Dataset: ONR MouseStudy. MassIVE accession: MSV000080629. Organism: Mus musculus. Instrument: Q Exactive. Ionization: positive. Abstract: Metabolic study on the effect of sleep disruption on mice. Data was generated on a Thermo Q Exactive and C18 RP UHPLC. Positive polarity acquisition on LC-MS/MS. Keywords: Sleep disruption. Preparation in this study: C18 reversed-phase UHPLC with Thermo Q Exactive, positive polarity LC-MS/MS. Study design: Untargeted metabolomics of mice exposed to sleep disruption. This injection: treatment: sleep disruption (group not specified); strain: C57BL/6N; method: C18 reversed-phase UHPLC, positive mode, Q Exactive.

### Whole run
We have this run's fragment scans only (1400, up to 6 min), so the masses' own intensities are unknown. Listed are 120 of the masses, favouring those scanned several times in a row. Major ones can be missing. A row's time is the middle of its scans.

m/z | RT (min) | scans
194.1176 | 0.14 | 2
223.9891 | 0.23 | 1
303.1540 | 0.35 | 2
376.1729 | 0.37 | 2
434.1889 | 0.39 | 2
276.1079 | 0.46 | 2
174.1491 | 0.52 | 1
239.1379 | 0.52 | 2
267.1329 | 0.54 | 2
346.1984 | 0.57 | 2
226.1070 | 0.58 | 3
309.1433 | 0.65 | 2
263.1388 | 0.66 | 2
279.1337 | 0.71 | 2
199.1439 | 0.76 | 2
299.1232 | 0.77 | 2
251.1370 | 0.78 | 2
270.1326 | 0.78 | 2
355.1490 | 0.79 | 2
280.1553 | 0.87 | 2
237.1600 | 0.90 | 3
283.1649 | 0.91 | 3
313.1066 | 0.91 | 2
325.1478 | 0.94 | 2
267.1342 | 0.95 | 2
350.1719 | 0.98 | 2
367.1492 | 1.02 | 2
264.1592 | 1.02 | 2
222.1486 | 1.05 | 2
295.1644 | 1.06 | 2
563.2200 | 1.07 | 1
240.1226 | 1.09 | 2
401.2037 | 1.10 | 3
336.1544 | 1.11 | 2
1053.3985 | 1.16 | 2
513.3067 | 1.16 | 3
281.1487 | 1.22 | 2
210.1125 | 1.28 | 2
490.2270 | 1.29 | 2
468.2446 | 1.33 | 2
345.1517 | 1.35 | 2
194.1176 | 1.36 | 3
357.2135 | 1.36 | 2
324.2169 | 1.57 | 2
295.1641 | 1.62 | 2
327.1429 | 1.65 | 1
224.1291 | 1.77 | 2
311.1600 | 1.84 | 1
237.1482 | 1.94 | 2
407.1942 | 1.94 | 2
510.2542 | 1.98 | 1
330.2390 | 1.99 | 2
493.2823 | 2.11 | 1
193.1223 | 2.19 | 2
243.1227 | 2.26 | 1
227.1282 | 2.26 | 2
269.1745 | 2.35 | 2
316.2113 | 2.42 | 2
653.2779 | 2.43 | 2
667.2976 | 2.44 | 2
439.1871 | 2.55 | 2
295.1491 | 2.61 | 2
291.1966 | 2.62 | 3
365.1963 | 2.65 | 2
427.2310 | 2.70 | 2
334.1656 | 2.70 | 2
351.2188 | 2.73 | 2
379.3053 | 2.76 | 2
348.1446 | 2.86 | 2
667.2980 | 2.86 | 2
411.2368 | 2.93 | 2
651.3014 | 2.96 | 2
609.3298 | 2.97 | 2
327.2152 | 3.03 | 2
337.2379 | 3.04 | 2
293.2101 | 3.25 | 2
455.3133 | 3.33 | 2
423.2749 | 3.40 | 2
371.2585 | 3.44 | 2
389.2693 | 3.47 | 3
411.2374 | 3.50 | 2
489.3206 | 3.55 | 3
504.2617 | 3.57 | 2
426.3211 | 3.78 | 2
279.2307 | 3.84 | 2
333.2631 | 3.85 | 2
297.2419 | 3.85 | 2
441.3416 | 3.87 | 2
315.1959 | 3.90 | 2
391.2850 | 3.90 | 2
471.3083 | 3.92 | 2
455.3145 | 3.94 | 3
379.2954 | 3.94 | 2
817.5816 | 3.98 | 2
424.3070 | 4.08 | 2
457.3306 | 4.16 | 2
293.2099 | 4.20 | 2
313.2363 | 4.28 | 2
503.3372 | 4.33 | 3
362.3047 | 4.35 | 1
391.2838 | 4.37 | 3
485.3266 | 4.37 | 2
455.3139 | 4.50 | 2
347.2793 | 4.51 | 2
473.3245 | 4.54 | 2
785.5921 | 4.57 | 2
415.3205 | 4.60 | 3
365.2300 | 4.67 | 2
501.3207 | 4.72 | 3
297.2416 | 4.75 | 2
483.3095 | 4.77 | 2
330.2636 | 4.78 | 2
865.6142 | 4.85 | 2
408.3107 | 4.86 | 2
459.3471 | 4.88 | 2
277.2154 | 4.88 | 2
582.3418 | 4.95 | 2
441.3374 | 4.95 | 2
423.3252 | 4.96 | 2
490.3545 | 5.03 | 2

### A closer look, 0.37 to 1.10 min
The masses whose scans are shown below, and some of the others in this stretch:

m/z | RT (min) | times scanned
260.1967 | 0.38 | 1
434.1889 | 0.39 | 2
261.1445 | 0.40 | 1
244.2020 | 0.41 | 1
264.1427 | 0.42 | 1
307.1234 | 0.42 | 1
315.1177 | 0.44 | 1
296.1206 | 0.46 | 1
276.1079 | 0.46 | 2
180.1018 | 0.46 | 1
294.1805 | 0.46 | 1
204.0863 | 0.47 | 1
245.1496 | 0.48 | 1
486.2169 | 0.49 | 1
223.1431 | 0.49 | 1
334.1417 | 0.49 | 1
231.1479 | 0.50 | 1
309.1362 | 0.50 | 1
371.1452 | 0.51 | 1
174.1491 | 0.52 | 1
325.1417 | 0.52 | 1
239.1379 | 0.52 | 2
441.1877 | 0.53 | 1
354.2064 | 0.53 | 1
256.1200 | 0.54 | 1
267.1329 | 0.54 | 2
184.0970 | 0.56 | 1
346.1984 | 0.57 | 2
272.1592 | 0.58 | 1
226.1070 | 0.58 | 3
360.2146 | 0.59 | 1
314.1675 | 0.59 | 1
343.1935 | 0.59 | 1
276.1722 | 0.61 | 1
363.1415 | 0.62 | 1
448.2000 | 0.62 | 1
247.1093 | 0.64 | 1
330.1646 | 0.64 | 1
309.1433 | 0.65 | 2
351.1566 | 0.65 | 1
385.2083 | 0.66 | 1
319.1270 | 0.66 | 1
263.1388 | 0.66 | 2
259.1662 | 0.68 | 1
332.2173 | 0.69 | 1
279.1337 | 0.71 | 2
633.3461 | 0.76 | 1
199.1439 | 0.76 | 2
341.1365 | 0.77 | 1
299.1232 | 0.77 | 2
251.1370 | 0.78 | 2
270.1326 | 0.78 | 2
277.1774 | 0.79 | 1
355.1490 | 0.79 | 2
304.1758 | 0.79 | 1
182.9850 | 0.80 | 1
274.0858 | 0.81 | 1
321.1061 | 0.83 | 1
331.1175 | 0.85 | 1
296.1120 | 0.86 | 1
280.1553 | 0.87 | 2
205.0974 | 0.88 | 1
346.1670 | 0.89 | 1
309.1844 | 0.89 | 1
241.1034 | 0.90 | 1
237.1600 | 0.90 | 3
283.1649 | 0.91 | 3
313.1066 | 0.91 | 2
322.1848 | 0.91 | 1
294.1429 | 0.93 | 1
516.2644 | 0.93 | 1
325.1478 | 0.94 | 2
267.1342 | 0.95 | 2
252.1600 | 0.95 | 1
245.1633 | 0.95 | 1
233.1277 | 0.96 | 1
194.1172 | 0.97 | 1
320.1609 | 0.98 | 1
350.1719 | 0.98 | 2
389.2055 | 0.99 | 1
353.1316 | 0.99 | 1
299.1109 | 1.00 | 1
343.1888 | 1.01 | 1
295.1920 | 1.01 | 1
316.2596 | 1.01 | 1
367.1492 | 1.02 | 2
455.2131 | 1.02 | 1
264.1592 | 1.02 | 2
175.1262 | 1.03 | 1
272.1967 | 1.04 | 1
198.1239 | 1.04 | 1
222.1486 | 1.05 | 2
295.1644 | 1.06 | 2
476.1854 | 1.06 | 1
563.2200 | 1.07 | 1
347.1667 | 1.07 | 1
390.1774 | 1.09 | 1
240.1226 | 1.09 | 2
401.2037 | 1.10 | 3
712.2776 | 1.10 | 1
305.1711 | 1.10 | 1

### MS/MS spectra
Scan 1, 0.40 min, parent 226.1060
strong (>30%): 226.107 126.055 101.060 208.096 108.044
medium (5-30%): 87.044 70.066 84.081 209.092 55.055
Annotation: C11H16NO4+; most likely C11H15NO4 as [M+H]+. No structure assigned.
Annotated peaks: 226.107: C11H16NO4+ precursor | 208.096: C11H14NO3+ loss of H2O | 126.055: C6H8NO2+ loss of C5H8O2 | 108.044: C6H6NO+ loss of C5H10O3 | 101.060: C5H9O2+ loss of C6H7NO2 | 87.044: C4H7O2+ loss of C7H9NO2 | 84.081: C5H10N+ loss of C6H6O4 | 70.066: C4H8N+ loss of C7H8O4 | 55.055: C4H7+ loss of C7H9NO4

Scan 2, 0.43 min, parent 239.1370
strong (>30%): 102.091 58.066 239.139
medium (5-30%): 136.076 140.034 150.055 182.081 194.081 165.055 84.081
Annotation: Best ion formula, uncertain: C12H19N2O3+. This scan alone may not settle the call.
Annotated peaks: 239.139: C12H19N2O3+ precursor | 194.081: C10H12NO3+ loss of C2H7N | 182.081: C9H12NO3+ loss of C3H7N | 165.055: C9H9O3+ loss of C3H10N2 | 150.055: C8H8NO2+ loss of C4H11NO | 140.034: C6H6NO3+ loss of C6H13N | 136.076: C8H10NO+ loss of C4H9NO2 | 102.091: C5H12NO+ loss of C7H7NO2 | 84.081: C5H10N+ loss of C7H9NO3 | 58.066: C3H8N+ loss of C9H11NO3

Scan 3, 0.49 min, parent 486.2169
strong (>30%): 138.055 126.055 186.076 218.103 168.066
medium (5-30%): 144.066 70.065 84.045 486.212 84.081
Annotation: Best ion formula, uncertain: C19H36NO13+.
Annotated peaks: 218.103: C9H16NO5+ | 186.076: C8H12NO4+ | 168.066: C8H10NO3+ | 144.066: C6H10NO3+ | 138.055: C7H8NO2+ | 126.055: C6H8NO2+ | 84.081: C5H10N+ | 84.045: C4H6NO+ | 70.065: C4H8N+

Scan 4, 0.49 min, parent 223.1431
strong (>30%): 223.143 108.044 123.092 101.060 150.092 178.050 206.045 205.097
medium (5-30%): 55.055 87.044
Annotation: Best ion formula, uncertain: C12H19N2O2+. This scan alone may not settle the call.
Annotated peaks: 223.143: C12H19N2O2+ precursor | 150.092: C9H12NO+ loss of C3H7NO | 123.092: C7H11N2+ loss of C5H8O2 | 108.044: C6H6NO+ loss of C6H13NO | 101.060: C5H9O2+ loss of C7H10N2 | 87.044: C4H7O2+ loss of C8H12N2 | 55.055: C4H7+ loss of C8H12N2O2

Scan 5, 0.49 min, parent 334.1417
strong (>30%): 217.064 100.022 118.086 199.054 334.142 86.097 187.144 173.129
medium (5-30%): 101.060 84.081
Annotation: Best ion formula, uncertain: C16H20N3O5+. This scan alone may not settle the call.
Annotated peaks: 334.142: C16H20N3O5+ precursor | 118.086: C5H12NO2+ | 101.060: C5H9O2+ | 86.097: C5H12N+ | 84.081: C5H10N+

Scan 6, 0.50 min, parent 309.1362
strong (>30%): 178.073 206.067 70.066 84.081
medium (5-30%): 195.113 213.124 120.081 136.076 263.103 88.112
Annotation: Fragments with one fitting formula: 120.081 C8H10N+, 88.112 C5H14N+, 84.081 C5H10N+, 70.066 C4H8N+. Commonly read as 120.081 (phenylalanine immonium), 84.081 (lysine or pipecolate immonium), 70.066 (proline immonium), though other structures fit.

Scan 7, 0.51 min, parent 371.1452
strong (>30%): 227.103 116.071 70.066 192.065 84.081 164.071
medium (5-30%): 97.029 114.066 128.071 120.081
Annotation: The ion is C16H23N2O8+. Likely class: Carboxylic acids and derivatives.
Annotated peaks: 227.103: C10H15N2O4+ loss of C6H8O4 | 192.065: C10H10NO3+ loss of C6H13NO5 | 164.071: C9H10NO2+ | 128.071: C6H10NO2+ | 120.081: C8H10N+ | 116.071: C5H10NO2+ | 97.029: C5H5O2+ | 84.081: C5H10N+ | 70.066: C4H8N+

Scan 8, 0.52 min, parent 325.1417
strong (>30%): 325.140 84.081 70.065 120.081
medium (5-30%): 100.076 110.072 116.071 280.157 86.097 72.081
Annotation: C15H21N2O6+; most likely C15H20N2O6 as [M+H]+. No structure assigned.
Annotated peaks: 325.140: C15H21N2O6+ precursor | 120.081: C8H10N+ | 116.071: C5H10NO2+ | 100.076: C5H10NO+ | 86.097: C5H12N+ | 84.081: C5H10N+ | 72.081: C4H10N+ | 70.065: C4H8N+

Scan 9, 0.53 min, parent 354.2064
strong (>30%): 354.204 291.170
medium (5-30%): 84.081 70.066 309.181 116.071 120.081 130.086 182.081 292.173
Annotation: Fragments with one fitting formula: 120.081 C8H10N+, 116.071 C5H10NO2+, 84.081 C5H10N+, 70.066 C4H8N+. Commonly read as 120.081 (phenylalanine immonium), 84.081 (lysine or pipecolate immonium), 70.066 (proline immonium), though other structures fit.

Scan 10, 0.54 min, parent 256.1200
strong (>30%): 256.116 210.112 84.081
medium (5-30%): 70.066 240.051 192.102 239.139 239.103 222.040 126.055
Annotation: Fragments with one fitting formula: 84.081 C5H10N+, 70.066 C4H8N+. Commonly read as 84.081 (lysine or pipecolate immonium), 70.066 (proline immonium), though other structures fit.

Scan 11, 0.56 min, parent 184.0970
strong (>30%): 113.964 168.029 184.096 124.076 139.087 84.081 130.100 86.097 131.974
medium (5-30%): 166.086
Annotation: C9H14NO3+; most likely C9H13NO3 as [M+H]+. No structure assigned.

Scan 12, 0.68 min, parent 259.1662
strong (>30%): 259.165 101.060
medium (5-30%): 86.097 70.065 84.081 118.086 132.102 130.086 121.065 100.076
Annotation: The ion is C12H23N2O4+. This scan alone may not settle the call.
Annotated peaks: 259.165: C12H23N2O4+ precursor | 132.102: C6H14NO2+ loss of C6H9NO2 | 130.086: C6H12NO2+ loss of C6H11NO2 | 121.065: C8H9O+ | 118.086: C5H12NO2+ loss of C7H11NO2 | 101.060: C5H9O2+ loss of C7H14N2O2 | 100.076: C5H10NO+ loss of C7H13NO3 | 86.097: C5H12N+ loss of C7H11NO4 | 84.081: C5H10N+ loss of C7H13NO4 | 70.065: C4H8N+ loss of C8H15NO4

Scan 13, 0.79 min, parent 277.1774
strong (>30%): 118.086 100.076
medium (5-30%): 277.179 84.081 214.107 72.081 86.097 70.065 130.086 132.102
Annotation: C12H25N2O5+; most likely C12H24N2O5 as [M+H]+. No structure assigned. Likely class: Carboxylic acids and derivatives.
Annotated peaks: 277.179: C12H25N2O5+ precursor | 214.107: C10H16NO4+ | 132.102: C6H14NO2+ loss of C6H11NO3 | 130.086: C6H12NO2+ loss of C6H13NO3 | 118.086: C5H12NO2+ loss of C7H13NO3 | 100.076: C5H10NO+ loss of C7H15NO4 | 86.097: C5H12N+ loss of C7H13NO5 | 84.081: C5H10N+ loss of C7H15NO5 | 72.081: C4H10N+ | 70.065: C4H8N+

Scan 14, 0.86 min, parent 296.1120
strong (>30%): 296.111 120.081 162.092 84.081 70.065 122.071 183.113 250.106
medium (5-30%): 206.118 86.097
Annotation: Losses from the precursor: CH2O2 to 250.106, C6H8O6 to 120.081. Fragments with one fitting formula: 120.081 C8H10N+, 86.097 C5H12N+, 84.081 C5H10N+, 70.065 C4H8N+. Commonly read as 120.081 (phenylalanine immonium), 86.097 (leucine or isoleucine immonium), 84.081 (lysine or pipecolate immonium), though other structures fit.

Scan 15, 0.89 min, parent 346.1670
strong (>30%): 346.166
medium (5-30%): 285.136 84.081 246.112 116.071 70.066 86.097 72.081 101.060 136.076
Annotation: Fragments with one fitting formula: 116.071 C5H10NO2+, 86.097 C5H12N+, 84.081 C5H10N+, 72.081 C4H10N+, 70.066 C4H8N+. Commonly read as 86.097 (leucine or isoleucine immonium), 84.081 (lysine or pipecolate immonium), 70.066 (proline immonium), though other structures fit. Formula candidates: C19H24NO5+ 0.14.

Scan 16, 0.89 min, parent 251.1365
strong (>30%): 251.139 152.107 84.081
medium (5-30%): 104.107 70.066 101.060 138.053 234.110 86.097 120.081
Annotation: Losses from the precursor: NH3 to 234.110. Fragments with one fitting formula: 104.107 C5H14NO+, 86.097 C5H12N+, 84.081 C5H10N+, 70.066 C4H8N+. Commonly read as 104.107 (choline), 86.097 (leucine or isoleucine immonium), 84.081 (lysine or pipecolate immonium), though other structures fit. Formula candidates: C11H20N2NaO3+ 0.29.

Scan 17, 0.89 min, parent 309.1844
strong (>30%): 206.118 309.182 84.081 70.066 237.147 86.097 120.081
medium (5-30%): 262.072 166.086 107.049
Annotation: Fragments with one fitting formula: 120.081 C8H10N+, 86.097 C5H12N+, 84.081 C5H10N+, 70.066 C4H8N+. Commonly read as 120.081 (phenylalanine immonium), 86.097 (leucine or isoleucine immonium), 84.081 (lysine or pipecolate immonium), though other structures fit.

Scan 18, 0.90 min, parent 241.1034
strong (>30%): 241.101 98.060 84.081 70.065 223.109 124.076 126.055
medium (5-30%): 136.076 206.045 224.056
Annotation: Not annotated.

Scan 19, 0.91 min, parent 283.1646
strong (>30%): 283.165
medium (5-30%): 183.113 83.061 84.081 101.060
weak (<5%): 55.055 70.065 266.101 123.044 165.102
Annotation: Best ion formula, uncertain: C14H23N2O4+. This scan alone may not settle the call.
Annotated peaks: 283.165: C14H23N2O4+ precursor | 183.113: C9H15N2O2+ loss of C5H8O2 | 165.102: C9H13N2O+ loss of C5H10O3 | 123.044: C7H7O2+ loss of C7H16N2O2 | 101.060: C5H9O2+ loss of C9H14N2O2 | 84.081: C5H10N+ loss of C9H13NO4 | 83.061: C4H7N2+ | 70.065: C4H8N+ | 55.055: C4H7+

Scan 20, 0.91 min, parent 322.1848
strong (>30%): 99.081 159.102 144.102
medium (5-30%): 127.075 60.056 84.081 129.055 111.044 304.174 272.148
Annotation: Formula C14H27NO7 ([M+H]+), rings plus double bonds: 2. No structure assigned.
Annotated peaks: 304.174: C14H26NO6+ loss of H2O | 272.148: C13H22NO5+ | 159.102: C8H15O3+ loss of C6H13NO4 | 144.102: C7H14NO2+ loss of C7H14O5 | 129.055: C6H9O3+ loss of C8H19NO4 | 127.075: C7H11O2+ loss of C7H17NO5 | 111.044: C6H7O2+ | 99.081: C6H11O+ | 84.081: C5H10N+

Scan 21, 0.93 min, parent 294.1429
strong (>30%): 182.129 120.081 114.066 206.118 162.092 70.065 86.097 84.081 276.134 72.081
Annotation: Losses from the precursor: H2O to 276.134. Formula candidates: C14H20N3O4+ 0.83. If right, neutral C14H19N3O4, [M+H]+. If C14H20N3O4+: fragment formulas: 276.134 C14H18N3O3+, 206.118 C12H16NO2+, 182.129 C9H16N3O+, 162.092 C10H12NO+, 120.081 C8H10N+, 114.066 C4H8N3O+, 86.097 C5H12N+, 84.081 C5H10N+, 72.081 C4H10N+, 70.065 C4H8N+.

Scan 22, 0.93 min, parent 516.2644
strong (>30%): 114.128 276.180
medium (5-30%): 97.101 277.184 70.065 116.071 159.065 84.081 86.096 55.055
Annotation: Fragments with one fitting formula: 116.071 C5H10NO2+, 114.128 C7H16N+, 97.101 C7H13+, 86.096 C5H12N+, 84.081 C5H10N+, 70.065 C4H8N+, 55.055 C4H7+. Formula candidates: C21H42NO13+ 0.29.

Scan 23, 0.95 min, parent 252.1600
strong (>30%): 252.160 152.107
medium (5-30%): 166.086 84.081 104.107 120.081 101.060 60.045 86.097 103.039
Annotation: C14H22NO3+; most likely C14H21NO3 as [M+H]+. No structure assigned.
Annotated peaks: 252.160: C14H22NO3+ precursor | 166.086: C9H12NO2+ loss of C5H10O | 152.107: C9H14NO+ loss of C5H8O2 | 120.081: C8H10N+ loss of C6H12O3 | 104.107: C5H14NO+ loss of C9H8O2 | 103.039: C4H7O3+ loss of C10H15N | 101.060: C5H9O2+ loss of C9H13NO | 86.097: C5H12N+ loss of C9H10O3 | 84.081: C5H10N+ loss of C9H12O3 | 60.045: C2H6NO+ loss of C12H16O2

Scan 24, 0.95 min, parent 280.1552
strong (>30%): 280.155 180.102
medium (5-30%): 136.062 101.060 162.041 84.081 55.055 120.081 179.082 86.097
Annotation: Best ion formula, uncertain: C15H22NO4+. This scan alone may not settle the call.
Annotated peaks: 280.155: C15H22NO4+ precursor | 180.102: C10H14NO2+ loss of C5H8O2 | 120.081: C8H10N+ loss of C7H12O4 | 101.060: C5H9O2+ loss of C10H13NO2 | 86.097: C5H12N+ loss of C10H10O4 | 84.081: C5H10N+ loss of C10H12O4 | 55.055: C4H7+

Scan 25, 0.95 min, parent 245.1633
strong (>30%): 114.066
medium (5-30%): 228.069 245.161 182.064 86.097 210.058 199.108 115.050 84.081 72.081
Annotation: Fragments with one fitting formula: 86.097 C5H12N+, 84.081 C5H10N+, 72.081 C4H10N+.

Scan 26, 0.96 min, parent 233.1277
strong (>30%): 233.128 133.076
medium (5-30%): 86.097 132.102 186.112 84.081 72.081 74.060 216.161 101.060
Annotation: Best ion formula, uncertain: C13H17N2O2+.
Annotated peaks: 233.128: C13H17N2O2+ precursor | 133.076: C8H9N2+ loss of C5H8O2 | 101.060: C5H9O2+ loss of C8H8N2 | 86.097: C5H12N+ loss of C8H5NO2 | 84.081: C5H10N+ loss of C8H7NO2 | 74.060: C3H8NO+ loss of C10H9NO | 72.081: C4H10N+ loss of C9H7NO2

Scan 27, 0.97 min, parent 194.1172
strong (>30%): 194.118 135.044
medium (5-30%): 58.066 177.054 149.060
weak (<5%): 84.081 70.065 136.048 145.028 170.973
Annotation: C11H16NO2+; most likely C11H15NO2 as [M+H]+. No structure assigned.
Annotated peaks: 194.118: C11H16NO2+ precursor | 149.060: C9H9O2+ loss of C2H7N | 135.044: C8H7O2+ loss of C3H9N | 84.081: C5H10N+ loss of C6H6O2 | 70.065: C4H8N+ loss of C7H8O2 | 58.066: C3H8N+ loss of C8H8O2

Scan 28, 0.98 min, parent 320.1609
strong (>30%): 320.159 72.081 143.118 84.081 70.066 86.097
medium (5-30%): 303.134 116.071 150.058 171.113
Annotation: Losses from the precursor: NH3 to 303.134. Formula candidates: C16H22N3O4+ 0.86. If C16H22N3O4+: assigned ions: 303.134 C16H19N2O4+, 171.113 C8H15N2O2+, 143.118 C7H15N2O+, 116.071 C5H10NO2+, 86.097 C5H12N+, 84.081 C5H10N+, 72.081 C4H10N+, 70.066 C4H8N+.

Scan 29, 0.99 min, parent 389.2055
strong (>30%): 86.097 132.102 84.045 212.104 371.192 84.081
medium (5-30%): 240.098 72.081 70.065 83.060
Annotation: C16H29N4O7+; most likely C16H28N4O7 as [M+H]+. No structure assigned. This scan alone may not settle the call.
Annotated peaks: 371.192: C16H27N4O6+ loss of H2O | 240.098: C10H14N3O4+ loss of C6H15NO3 | 212.104: C9H14N3O3+ loss of C7H15NO4 | 132.102: C6H14NO2+ | 86.097: C5H12N+ | 84.081: C5H10N+ | 84.045: C4H6NO+ | 83.060: C4H7N2+ | 72.081: C4H10N+ | 70.065: C4H8N+

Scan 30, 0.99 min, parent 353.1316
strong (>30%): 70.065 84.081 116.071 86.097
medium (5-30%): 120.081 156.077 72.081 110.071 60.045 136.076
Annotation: Best ion formula, uncertain: C16H21N2O7+. The call may need more than this one scan.
Candidates for C16H20N2O7 [M+H]+, with the chance of each: Cc1cc2nc(C(=O)O)c(=O)n(CC(O)C(O)C(O)CO)c2cc1C (0.40) | none of these (0.60)
Annotated peaks: 136.076: C8H10NO+ | 120.081: C8H10N+ | 116.071: C5H10NO2+ | 86.097: C5H12N+ | 84.081: C5H10N+ | 72.081: C4H10N+ | 70.065: C4H8N+ | 60.045: C2H6NO+

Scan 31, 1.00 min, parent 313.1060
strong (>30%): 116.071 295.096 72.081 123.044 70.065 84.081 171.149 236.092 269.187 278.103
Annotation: Losses from the precursor: H2O to 295.096. Fragments with one fitting formula: 116.071 C5H10NO2+, 84.081 C5H10N+, 72.081 C4H10N+, 70.065 C4H8N+. Commonly read as 84.081 (lysine or pipecolate immonium), 70.065 (proline immonium), though other structures fit.

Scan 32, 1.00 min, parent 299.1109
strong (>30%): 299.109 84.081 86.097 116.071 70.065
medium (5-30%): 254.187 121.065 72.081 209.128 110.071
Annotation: Best ion formula, uncertain: C10H15N6O5+. This ion alone may not settle the call.
Annotated peaks: 299.109: C10H15N6O5+ precursor | 209.128: C9H15N5O+• | 116.071: C5H10NO2+ loss of C5H5N5O3 | 110.071: C5H8N3+ loss of C5H7N3O5 | 86.097: C5H12N+ | 84.081: C5H10N+ | 72.081: C4H10N+ | 70.065: C4H8N+

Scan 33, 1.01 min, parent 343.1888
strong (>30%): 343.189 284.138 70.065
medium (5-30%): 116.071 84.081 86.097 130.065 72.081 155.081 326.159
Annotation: C17H23N6O2+; most likely C17H22N6O2 as [M+H]+. No structure assigned.
Candidates for C17H22N6O2 [M+H]+, with the chance of each: NC(N)=NCCCC1NC(=O)C(Cc2c[nH]c3ccccc23)NC1=O (0.50) | none of these (0.50)
Annotated peaks: 343.189: C17H23N6O2+ precursor | 326.159: C17H20N5O2+ loss of NH3 | 284.138: C16H18N3O2+ loss of CH5N3 | 155.081: C7H11N2O2+ loss of C10H12N4 | 130.065: C9H8N+ | 116.071: C5H10NO2+ | 86.097: C5H12N+ | 84.081: C5H10N+ | 72.081: C4H10N+ | 70.065: C4H8N+

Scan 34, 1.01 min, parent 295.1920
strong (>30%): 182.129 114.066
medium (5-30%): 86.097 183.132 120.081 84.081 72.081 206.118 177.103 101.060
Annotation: Fragments with one fitting formula: 120.081 C8H10N+, 86.097 C5H12N+, 84.081 C5H10N+, 72.081 C4H10N+. Commonly read as 86.097 (leucine or isoleucine immonium), though other structures fit.

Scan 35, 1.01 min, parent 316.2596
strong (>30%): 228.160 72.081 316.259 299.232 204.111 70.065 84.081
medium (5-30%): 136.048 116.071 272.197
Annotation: C16H34N3O3+; most likely C16H33N3O3 as [M+H]+. No structure assigned.
Candidates for C16H33N3O3 [M+H]+, with the chance of each: NCCCCNCCCNC(=O)CCCCCCCC(=O)O (in silico) (0.12) | none of these (0.88)
Annotated peaks: 316.259: C16H34N3O3+ precursor | 299.232: C16H31N2O3+ loss of NH3 | 272.197: C13H26N3O3+ loss of C3H8 | 228.160: C12H22NO3+ loss of C4H12N2 | 116.071: C5H10NO2+ | 84.081: C5H10N+ | 72.081: C4H10N+ | 70.065: C4H8N+

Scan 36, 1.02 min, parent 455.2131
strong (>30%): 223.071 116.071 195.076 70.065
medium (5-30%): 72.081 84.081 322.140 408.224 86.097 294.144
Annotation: Best ion formula, uncertain: C20H31N4O8+. The call may need more than this one scan.
Candidates for C20H32N4O9 [M+H-H2O]+, with the chance of each: CC(C)C(NC(=O)C1CCCN1C(=O)C(CCC(=O)O)NC(=O)C(N)CCC(=O)O)C(=O)O (in silico) (0.10) | none of these (0.90)
Annotated peaks: 322.140: C15H20N3O5+ loss of C5H11NO3 | 294.144: C14H20N3O4+ loss of C6H11NO4 | 223.071: C10H11N2O4+ | 195.076: C9H11N2O3+ | 116.071: C5H10NO2+ | 86.097: C5H12N+ | 84.081: C5H10N+ | 72.081: C4H10N+ | 70.065: C4H8N+

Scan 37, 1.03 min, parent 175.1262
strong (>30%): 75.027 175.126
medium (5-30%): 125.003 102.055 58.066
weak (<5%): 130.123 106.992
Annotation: Best ion formula, uncertain: C8H19N2S+.
Candidates for C8H18N2S [M+H]+, with the chance of each: N-(2-methylsulfanylethyl)piperidin-4-amine, CSCCNC1CCNCC1 (0.39) | none of these (0.61)
Annotated peaks: 175.126: C8H19N2S+ precursor | 75.027: C3H7S+ loss of C5H12N2 | 58.066: C3H8N+ loss of C5H11NS

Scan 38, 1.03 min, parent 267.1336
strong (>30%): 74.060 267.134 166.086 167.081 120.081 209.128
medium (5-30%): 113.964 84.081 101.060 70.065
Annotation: C13H19N2O4+; most likely C13H18N2O4 as [M+H]+. No structure assigned. This scan alone may not settle the call.
Annotated peaks: 267.134: C13H19N2O4+ precursor | 209.128: C11H17N2O2+ loss of C2H2O2 | 167.081: C8H11N2O2+ loss of C5H8O2 | 166.086: C9H12NO2+ loss of C4H7NO2 | 120.081: C8H10N+ loss of C5H9NO4 | 101.060: C5H9O2+ loss of C8H10N2O2 | 84.081: C5H10N+ loss of C8H9NO4 | 74.060: C3H8NO+ loss of C10H11NO3 | 70.065: C4H8N+ loss of C9H11NO4

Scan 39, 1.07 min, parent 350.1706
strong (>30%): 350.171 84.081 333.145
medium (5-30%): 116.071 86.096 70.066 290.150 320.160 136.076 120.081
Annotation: C17H24N3O5+; most likely C17H23N3O5 as [M+H]+. No structure assigned.
Annotated peaks: 350.171: C17H24N3O5+ precursor | 333.145: C17H21N2O5+ loss of NH3 | 320.160: C16H22N3O4+ loss of CH2O | 290.150: C15H20N3O3+ loss of C2H4O2 | 136.076: C8H10NO+ | 120.081: C8H10N+ | 116.071: C5H10NO2+ | 86.096: C5H12N+ | 84.081: C5H10N+ | 70.066: C4H8N+

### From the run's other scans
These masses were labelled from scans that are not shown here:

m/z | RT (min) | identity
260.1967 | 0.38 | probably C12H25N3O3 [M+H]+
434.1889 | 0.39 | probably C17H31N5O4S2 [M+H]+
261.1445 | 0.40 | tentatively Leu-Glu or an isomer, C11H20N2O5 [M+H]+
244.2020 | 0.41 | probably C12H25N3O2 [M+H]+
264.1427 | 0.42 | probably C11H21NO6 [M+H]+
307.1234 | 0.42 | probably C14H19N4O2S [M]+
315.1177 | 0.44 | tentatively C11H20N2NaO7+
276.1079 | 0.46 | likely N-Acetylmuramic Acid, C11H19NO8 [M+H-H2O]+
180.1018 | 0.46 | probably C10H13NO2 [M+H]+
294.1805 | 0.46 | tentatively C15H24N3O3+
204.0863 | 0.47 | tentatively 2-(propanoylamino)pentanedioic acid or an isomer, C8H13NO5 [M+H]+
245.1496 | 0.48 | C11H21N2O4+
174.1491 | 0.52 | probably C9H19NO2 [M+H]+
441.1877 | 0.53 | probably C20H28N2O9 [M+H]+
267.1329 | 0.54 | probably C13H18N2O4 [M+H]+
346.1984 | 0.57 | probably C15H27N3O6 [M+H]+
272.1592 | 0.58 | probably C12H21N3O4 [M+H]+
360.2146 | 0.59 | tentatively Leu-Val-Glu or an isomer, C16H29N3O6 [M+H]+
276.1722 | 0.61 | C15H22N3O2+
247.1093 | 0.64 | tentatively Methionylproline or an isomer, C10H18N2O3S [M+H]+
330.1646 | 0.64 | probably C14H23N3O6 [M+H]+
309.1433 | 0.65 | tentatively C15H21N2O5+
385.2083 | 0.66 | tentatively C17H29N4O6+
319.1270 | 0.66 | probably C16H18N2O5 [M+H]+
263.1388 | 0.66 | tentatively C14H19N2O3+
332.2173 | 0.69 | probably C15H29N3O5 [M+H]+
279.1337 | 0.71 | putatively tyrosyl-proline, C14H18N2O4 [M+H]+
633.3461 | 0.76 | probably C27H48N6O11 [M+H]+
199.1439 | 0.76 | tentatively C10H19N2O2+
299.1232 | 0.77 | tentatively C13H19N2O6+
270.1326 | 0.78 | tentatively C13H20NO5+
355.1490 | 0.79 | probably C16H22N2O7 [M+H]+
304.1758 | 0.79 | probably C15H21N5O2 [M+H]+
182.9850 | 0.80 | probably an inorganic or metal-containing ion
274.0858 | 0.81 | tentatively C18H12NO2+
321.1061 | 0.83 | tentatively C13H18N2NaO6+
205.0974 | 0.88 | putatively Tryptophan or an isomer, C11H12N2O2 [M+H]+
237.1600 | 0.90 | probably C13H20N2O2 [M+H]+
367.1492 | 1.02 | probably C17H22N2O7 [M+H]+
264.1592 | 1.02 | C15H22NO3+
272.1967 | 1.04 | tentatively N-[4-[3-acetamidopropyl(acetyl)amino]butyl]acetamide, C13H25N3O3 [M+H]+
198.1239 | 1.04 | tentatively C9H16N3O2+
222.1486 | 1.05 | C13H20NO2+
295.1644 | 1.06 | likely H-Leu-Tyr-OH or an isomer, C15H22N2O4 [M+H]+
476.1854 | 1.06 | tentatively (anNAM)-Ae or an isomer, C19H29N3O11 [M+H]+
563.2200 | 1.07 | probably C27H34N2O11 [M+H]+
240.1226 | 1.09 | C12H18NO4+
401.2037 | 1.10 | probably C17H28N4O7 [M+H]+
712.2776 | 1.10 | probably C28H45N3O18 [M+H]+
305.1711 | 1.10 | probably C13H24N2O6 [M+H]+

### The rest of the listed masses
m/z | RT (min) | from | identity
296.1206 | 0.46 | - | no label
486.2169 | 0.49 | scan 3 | tentatively C19H36NO13+
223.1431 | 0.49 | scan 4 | tentatively C12H19N2O2+
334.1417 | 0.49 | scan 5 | tentatively C16H20N3O5+
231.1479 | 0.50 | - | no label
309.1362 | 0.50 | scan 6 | no label
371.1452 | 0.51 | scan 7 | C16H23N2O8+
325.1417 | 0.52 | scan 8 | probably C15H20N2O6 [M+H]+
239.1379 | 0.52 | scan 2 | tentatively C12H19N2O3+
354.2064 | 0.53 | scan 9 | no label
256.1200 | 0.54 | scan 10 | no label
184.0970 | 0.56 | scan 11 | probably C9H13NO3 [M+H]+
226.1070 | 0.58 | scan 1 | probably C11H15NO4 [M+H]+
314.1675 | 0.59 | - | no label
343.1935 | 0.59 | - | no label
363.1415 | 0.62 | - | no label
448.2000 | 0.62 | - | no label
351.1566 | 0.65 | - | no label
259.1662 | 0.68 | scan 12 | probably C12H23N2O4+
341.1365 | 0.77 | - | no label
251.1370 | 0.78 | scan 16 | no label
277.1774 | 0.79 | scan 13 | probably C12H24N2O5 [M+H]+
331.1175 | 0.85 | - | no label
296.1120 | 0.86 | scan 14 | no label
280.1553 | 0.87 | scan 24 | tentatively C15H22NO4+
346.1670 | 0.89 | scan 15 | no label
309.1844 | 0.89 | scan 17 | no label
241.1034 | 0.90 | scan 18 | no label
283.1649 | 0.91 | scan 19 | tentatively C14H23N2O4+
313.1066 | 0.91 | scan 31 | no label
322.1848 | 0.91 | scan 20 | probably C14H27NO7 [M+H]+
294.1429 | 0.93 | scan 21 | no label
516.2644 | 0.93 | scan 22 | no label
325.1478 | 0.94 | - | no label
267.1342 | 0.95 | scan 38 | probably C13H18N2O4 [M+H]+
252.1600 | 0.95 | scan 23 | probably C14H21NO3 [M+H]+
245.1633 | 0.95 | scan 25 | no label
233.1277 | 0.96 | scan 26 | tentatively C13H17N2O2+
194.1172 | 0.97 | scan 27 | probably C11H15NO2 [M+H]+
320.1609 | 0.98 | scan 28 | no label
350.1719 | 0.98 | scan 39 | probably C17H23N3O5 [M+H]+
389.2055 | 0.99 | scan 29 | probably C16H28N4O7 [M+H]+
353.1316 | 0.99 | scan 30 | tentatively C16H21N2O7+
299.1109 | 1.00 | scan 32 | tentatively C10H15N6O5+
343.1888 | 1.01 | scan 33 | probably C17H22N6O2 [M+H]+
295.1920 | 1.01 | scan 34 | no label
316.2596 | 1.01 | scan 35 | probably C16H33N3O3 [M+H]+
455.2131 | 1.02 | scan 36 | tentatively C20H31N4O8+
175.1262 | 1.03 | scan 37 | tentatively C8H19N2S+
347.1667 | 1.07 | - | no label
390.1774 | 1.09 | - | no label